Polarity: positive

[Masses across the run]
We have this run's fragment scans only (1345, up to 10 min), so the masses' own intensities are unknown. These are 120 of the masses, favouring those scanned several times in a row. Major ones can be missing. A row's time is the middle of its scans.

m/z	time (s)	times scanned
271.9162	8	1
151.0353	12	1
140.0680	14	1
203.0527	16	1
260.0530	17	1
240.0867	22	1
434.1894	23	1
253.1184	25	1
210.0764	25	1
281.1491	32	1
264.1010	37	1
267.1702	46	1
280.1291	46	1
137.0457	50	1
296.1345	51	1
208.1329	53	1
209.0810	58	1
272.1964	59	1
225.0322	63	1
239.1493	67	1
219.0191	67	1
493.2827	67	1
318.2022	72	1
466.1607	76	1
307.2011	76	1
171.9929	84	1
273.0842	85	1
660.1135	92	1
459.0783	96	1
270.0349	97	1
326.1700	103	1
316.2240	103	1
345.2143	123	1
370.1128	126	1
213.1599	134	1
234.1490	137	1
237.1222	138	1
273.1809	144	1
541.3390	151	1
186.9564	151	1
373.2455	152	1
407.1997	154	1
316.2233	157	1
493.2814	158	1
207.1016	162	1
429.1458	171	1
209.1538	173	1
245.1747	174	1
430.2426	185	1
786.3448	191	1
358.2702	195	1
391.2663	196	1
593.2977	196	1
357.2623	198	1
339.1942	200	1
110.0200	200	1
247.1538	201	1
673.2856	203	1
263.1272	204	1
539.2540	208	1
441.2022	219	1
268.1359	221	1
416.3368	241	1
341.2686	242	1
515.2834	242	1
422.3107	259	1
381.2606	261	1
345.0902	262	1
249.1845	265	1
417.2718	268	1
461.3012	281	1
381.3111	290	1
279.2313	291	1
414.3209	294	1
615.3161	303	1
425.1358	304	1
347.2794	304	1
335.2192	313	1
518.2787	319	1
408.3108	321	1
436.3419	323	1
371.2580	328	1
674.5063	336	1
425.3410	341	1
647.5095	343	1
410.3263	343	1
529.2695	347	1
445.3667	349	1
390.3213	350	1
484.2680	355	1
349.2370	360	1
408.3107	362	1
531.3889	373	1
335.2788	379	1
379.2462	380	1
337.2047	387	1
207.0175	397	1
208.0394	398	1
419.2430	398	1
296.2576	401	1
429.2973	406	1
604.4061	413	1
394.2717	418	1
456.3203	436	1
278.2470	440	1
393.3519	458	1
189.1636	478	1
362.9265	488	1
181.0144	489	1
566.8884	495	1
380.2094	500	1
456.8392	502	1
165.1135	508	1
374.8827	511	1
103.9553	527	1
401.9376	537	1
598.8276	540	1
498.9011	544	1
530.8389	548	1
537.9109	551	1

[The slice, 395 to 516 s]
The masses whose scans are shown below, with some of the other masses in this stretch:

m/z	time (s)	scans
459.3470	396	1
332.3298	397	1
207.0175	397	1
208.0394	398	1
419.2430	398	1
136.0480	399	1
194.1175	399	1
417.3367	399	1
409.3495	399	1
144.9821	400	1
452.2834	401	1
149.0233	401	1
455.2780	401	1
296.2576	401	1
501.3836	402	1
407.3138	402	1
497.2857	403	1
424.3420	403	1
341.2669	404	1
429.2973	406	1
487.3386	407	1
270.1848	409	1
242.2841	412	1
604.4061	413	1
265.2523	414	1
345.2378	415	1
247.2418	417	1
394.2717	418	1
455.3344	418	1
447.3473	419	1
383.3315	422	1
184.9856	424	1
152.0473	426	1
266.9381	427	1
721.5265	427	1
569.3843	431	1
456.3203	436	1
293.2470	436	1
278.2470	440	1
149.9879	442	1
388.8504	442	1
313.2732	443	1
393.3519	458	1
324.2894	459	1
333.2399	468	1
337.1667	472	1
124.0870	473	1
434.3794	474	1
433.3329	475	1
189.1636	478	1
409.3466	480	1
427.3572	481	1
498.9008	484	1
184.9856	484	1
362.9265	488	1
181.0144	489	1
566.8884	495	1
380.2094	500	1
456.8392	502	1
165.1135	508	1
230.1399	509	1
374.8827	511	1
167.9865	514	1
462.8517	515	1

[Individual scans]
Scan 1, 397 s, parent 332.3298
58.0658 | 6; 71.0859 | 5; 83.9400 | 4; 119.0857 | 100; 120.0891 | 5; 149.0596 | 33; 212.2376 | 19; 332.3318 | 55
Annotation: Likely dodecyl-[(4-ethylphenyl)methyl]-dimethylazanium, CCCCCCCCCCCC[N+](C)(C)Cc1ccc(CC)cc1 or a close isomer (C23H42N, [M]+).
Annotated peaks:
332.3318 C23H42N+ (precursor)
212.2376 C14H30N+ (C9H12 lost)
119.0857 C9H11+
71.0859 C5H11+
58.0658 C3H8N+

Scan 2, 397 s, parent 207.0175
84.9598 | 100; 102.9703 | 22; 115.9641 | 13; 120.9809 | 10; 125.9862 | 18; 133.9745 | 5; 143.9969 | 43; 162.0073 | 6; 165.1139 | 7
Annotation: Likely inorganic or metal-containing ion.

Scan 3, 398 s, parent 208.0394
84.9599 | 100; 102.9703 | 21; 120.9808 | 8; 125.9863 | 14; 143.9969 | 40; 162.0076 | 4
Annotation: Probably not a sample metabolite as such: calcium adduct ion, CaC7H10N3O2+.

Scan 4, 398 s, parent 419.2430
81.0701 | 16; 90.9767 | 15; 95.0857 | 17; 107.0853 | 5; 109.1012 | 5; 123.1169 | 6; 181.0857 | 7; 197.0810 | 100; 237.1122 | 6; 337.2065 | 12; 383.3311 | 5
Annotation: Likely formula C24H34O6 ([M+H]+, ion C24H35O6+).
Annotated peaks:
237.1122 C13H17O4+ (C11H18O2 lost)
197.0810 C10H13O4+
181.0857 C10H13O3+
123.1169 C9H15+
109.1012 C8H13+
107.0853 C8H11+
95.0857 C7H11+
81.0701 C6H9+

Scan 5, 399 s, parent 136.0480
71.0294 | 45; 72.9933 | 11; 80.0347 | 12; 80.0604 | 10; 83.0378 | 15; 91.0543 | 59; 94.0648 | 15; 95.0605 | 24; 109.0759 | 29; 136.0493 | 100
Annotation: Best ion formula, uncertain: C4H7N3NaO+. This ion alone may not settle the call.

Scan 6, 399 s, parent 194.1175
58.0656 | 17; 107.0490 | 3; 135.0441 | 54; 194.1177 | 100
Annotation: [M]+ of C11H16NO2; best candidate, uncertain: (4-carboxyphenyl)methyl-trimethylazanium, C[N+](C)(C)Cc1ccc(C(=O)O)cc1.
Annotated peaks:
194.1177 C11H16NO2+ (precursor)
135.0441 C8H7O2+ (C3H9N lost)
107.0490 C7H7O+ (C4H9NO lost)
58.0656 C3H8N+ (C8H8O2 lost)
Possible structures for C11H16NO2 [M]+ (probability):
(4-carboxyphenyl)methyl-trimethylazanium, C[N+](C)(C)Cc1ccc(C(=O)O)cc1 (0.58)
(3-carboxyphenyl)methyl-trimethylazanium, C[N+](C)(C)Cc1cccc(C(=O)O)c1 (0.06)
other (0.36)

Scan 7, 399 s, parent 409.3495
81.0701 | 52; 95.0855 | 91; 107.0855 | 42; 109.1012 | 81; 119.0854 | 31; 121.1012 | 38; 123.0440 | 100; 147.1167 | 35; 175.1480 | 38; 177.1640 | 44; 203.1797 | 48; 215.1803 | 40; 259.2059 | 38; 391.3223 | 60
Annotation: Small ions: 147.1167 C11H15+, 123.0440 C7H7O2+, 121.1012 C9H13+, 119.0854 C9H11+, 109.1012 C8H13+, 107.0855 C8H11+, 95.0855 C7H11+, 81.0701 C6H9+. Formula: undetermined. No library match.

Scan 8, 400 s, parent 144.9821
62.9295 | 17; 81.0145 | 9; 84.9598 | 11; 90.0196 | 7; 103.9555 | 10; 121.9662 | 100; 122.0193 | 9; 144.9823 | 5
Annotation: Likely inorganic or metal-containing ion.

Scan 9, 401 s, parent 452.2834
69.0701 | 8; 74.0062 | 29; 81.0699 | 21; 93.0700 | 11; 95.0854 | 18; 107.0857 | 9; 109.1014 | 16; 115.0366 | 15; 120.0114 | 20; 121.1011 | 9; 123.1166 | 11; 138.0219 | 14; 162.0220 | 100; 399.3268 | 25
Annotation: [M+H]+ of C25H41NO4S; best candidate, uncertain: CC(=O)NC(CS(=O)CC=C(C)CCC=C(C)CCC=C(C)CCC=C(C)C)C(=O)O.
Annotated peaks:
162.0220 C5H8NO3S+
138.0219 C3H8NO3S+
123.1166 C9H15+
121.1011 C9H13+
120.0114 C3H6NO2S+
109.1014 C8H13+
107.0857 C8H11+
95.0854 C7H11+
93.0700 C7H9+
81.0699 C6H9+
74.0062 C2H4NS+
69.0701 C5H9+
Possible structures for C25H41NO4S [M+H]+ (probability):
CC(=O)NC(CS(=O)CC=C(C)CCC=C(C)CCC=C(C)CCC=C(C)C)C(=O)O (0.51)
other (0.49)

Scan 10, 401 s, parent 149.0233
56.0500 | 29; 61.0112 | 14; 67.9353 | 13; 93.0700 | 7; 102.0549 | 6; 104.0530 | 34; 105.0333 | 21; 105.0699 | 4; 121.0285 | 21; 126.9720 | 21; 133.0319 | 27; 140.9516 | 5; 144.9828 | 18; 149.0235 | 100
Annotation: Composition C8H5O3+; not identified further. A better scan would help confirm this.

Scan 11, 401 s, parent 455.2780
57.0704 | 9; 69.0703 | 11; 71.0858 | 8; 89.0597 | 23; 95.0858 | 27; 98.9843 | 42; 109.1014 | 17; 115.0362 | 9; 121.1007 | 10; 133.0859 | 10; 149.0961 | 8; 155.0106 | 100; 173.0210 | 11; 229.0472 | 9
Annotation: A weak lead: LPG O-15:1, C21H43O8P, [M+H]+.
Annotated peaks:
229.0472 C6H14O7P+
173.0210 C3H10O6P+
155.0106 C3H8O5P+
149.0961 C10H13O+
133.0859 C6H13O3+
121.1007 C9H13+
109.1014 C8H13+
98.9843 H4O4P+
95.0858 C7H11+
89.0597 C4H9O2+
71.0858 C5H11+
69.0703 C5H9+
57.0704 C4H9+

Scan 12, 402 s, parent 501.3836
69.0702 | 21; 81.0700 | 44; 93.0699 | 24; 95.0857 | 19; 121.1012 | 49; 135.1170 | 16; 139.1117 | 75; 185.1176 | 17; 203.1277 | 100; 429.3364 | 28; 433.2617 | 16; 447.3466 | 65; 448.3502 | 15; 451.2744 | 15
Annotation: Small ions: 139.1117 C9H15O+, 135.1170 C10H15+, 121.1012 C9H13+, 95.0857 C7H11+, 93.0699 C7H9+, 81.0700 C6H9+, 69.0702 C5H9+. Formula: undetermined. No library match.

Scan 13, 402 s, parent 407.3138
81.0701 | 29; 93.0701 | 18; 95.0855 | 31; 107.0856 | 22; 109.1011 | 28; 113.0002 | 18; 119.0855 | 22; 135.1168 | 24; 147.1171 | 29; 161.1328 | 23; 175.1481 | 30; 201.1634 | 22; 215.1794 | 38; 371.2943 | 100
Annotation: [M+H]+ of C25H42O4. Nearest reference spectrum Methyl Deoxycholate, COC(=O)CCC(C)C1CCC2C3CCC4CC(O)CCC4(C)C3CC(O)C12C; the fit is partial, so an isomer is as likely. Belongs to Lipids and lipid-like molecules > Steroids and steroid derivatives.
Annotated peaks:
371.2943 C25H39O2+ (2 H2O lost)
215.1794 C16H23+ (C9H20O4 lost)
201.1634 C15H21+
175.1481 C13H19+
161.1328 C12H17+
147.1171 C11H15+
135.1168 C10H15+
119.0855 C9H11+
109.1011 C8H13+
107.0856 C8H11+
95.0855 C7H11+
93.0701 C7H9+
81.0701 C6H9+

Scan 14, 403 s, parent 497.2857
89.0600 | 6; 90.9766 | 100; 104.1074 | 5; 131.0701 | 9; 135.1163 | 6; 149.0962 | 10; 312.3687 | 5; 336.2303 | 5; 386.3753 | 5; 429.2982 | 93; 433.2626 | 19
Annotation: Best ion formula, uncertain: C23H46O9P+. A better scan would help confirm this.

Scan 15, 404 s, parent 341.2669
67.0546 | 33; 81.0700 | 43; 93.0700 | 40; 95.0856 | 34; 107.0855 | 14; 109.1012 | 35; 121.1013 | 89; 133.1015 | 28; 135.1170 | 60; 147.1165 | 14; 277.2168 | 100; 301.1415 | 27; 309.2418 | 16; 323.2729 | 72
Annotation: Precursor loses CH4O to 309.2418. Small ions: 135.1170 C10H15+, 133.1015 C10H13+, 121.1013 C9H13+, 109.1012 C8H13+, 107.0855 C8H11+, 95.0856 C7H11+, 93.0700 C7H9+, 81.0700 C6H9+, 67.0546 C5H7+. Formula: undetermined. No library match.

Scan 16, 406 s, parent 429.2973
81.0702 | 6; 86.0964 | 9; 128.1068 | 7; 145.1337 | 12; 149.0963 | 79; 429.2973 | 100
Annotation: Elutes with scan 13, and the two masses fit one molecule, C25H42O4, as [M+H]+ there and [M+Na]+ here. Going by this scan only: Small ions: 149.0963 C10H13O+, 145.1337 C7H17N2O+, 86.0964 C5H12N+, 81.0702 C6H9+. Tentative formulas, best first: C23H37N6O2+ 0.14. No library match.

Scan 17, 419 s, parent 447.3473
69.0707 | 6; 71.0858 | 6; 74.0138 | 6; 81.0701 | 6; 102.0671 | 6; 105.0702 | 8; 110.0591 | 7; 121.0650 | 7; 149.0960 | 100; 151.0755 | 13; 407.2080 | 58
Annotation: Best ion formula, uncertain: C28H47O4+.
Annotated peaks:
151.0755 C9H11O2+
149.0960 C10H13O+
121.0650 C8H9O+
105.0702 C8H9+
81.0701 C6H9+
71.0858 C5H11+
69.0707 C5H9+

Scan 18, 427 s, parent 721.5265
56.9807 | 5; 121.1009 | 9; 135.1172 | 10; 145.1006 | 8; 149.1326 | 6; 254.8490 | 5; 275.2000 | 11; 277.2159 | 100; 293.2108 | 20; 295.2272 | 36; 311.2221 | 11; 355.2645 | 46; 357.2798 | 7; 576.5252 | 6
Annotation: Small ions: 149.1326 C11H17+, 145.1006 C11H13+, 135.1172 C10H15+, 121.1009 C9H13+. Tentative formulas, best first: C42H73O9+ 0.40; C41H74N2O6P+ 0.14. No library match.

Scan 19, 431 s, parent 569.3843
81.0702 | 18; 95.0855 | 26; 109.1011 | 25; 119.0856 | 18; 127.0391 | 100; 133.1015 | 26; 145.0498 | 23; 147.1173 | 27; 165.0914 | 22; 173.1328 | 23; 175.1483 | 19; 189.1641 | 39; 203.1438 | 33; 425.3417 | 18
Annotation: Best ion formula, uncertain: C35H53O6+.
Annotated peaks:
425.3417 C29H45O2+ (C6H8O4 lost)
203.1438 C14H19O+
189.1641 C14H21+
175.1483 C13H19+
173.1328 C13H17+
165.0914 C10H13O2+
147.1173 C11H15+
145.0498 C6H9O4+
133.1015 C10H13+
127.0391 C6H7O3+
119.0856 C9H11+
109.1011 C8H13+
95.0855 C7H11+
81.0702 C6H9+

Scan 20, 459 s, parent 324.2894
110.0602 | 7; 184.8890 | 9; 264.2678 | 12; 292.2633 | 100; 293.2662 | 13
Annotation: Likely formula C20H37NO2 ([M+H]+, ion C20H38NO2+).
Annotated peaks:
292.2633 C19H34NO+ (CH4O lost)
264.2678 C18H34N+ (C2H4O2 lost)
110.0602 C6H8NO+

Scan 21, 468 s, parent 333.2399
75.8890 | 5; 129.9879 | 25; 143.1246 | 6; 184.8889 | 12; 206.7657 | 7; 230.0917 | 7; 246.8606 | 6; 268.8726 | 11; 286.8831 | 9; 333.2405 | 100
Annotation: Composition C19H34NaO3+; not identified further. This ion alone may not settle the call.

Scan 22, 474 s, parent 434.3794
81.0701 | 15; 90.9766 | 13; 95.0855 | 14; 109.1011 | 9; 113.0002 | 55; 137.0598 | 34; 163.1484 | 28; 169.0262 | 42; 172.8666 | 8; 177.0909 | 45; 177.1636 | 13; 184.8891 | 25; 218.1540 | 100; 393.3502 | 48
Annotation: Small ions: 163.1484 C12H19+, 109.1011 C8H13+, 95.0855 C7H11+, 81.0701 C6H9+. Formula: undetermined. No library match.

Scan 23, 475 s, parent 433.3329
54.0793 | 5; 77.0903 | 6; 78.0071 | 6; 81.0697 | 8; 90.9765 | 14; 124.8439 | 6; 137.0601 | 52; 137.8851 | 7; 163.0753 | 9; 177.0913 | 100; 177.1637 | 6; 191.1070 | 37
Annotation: [M+H]+ of C27H44O4; a weak lead is Cc1cc(O)cc2c1OC(C)(CCCC(C)CCCC(C)CCCC(C)C(=O)O)CC2 or something close to it. Likely class: Prenol lipids.
Annotated peaks:
191.1070 C12H15O2+
177.1637 C13H21+
177.0913 C11H13O2+
163.0753 C10H11O2+
137.0601 C8H9O2+
81.0697 C6H9+

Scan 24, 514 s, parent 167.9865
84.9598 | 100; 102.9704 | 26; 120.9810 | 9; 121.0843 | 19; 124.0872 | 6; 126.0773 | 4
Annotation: Probably not a sample metabolite as such: calcium adduct ion, CaC3H9O3Cl+.

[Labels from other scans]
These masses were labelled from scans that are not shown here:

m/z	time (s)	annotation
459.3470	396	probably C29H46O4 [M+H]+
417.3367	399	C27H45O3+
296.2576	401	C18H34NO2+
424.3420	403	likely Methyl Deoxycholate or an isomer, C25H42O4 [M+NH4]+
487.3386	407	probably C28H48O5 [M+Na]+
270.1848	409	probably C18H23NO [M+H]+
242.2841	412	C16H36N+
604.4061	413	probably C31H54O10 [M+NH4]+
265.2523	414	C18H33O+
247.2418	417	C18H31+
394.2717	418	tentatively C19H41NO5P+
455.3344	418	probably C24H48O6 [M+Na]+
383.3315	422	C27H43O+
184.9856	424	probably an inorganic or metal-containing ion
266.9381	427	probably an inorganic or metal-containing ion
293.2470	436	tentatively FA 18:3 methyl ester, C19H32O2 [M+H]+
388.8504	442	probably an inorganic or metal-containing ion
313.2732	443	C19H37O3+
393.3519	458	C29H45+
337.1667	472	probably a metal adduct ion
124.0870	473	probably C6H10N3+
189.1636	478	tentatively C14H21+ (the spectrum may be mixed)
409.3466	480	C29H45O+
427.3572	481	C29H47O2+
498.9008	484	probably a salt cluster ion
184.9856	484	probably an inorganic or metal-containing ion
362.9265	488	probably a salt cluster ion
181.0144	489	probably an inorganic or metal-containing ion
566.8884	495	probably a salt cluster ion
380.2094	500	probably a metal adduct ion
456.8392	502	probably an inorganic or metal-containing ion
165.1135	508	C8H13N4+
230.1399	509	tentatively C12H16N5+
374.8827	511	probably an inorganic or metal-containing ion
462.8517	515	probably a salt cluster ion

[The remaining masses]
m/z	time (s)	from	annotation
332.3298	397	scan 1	likely dodecyl-[(4-ethylphenyl)methyl]-dimethylazanium or an isomer, C23H42N [M]+, usually a lab contaminant
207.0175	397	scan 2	probably an inorganic or metal-containing ion
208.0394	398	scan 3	probably a calcium adduct ion
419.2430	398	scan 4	probably C24H34O6 [M+H]+
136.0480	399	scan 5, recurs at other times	tentatively C4H7N3NaO+ (perhaps background, or a peak's tail)
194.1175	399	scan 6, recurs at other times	tentatively (4-carboxyphenyl)methyl-trimethylazanium, C11H16NO2 [M]+, usually a lab contaminant (perhaps background, or a peak's tail)
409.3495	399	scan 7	no label
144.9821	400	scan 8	probably an inorganic or metal-containing ion
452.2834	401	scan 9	tentatively CC(=O)NC(CS(=O)CC=C(C)CCC=C(C)CCC=C(C)CCC=C(C)C)C(=O)O, C25H41NO4S [M+H]+
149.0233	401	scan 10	probably C8H5O3+
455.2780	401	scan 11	tentatively LPG O-15:1, C21H43O8P [M+H]+
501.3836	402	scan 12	no label
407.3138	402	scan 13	tentatively Methyl Deoxycholate or an isomer, C25H42O4 [M+H]+
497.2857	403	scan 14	tentatively C23H46O9P+
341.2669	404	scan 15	no label
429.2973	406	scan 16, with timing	probably [M+Na]+ of the molecule that gives 424.3420 (likely Methyl Deoxycholate or an isomer)
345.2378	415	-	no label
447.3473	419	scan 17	tentatively C28H47O4+
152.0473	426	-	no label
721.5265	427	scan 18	no label
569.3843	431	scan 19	tentatively C35H53O6+
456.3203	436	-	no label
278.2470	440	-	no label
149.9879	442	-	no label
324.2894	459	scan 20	probably C20H37NO2 [M+H]+
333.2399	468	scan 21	probably C19H34NaO3+
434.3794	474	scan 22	no label
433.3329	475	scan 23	tentatively Cc1cc(O)cc2c1OC(C)(CCCC(C)CCCC(C)CCCC(C)C(=O)O)CC2 or an isomer, C27H44O4 [M+H]+
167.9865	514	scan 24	probably a calcium adduct ion

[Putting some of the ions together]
- At 403 s, 2 masses probably come from one molecule, likely Methyl Deoxycholate or an isomer (C25H42O4): 424.3420 [M+NH4]+ and 429.2973 [M+Na]+.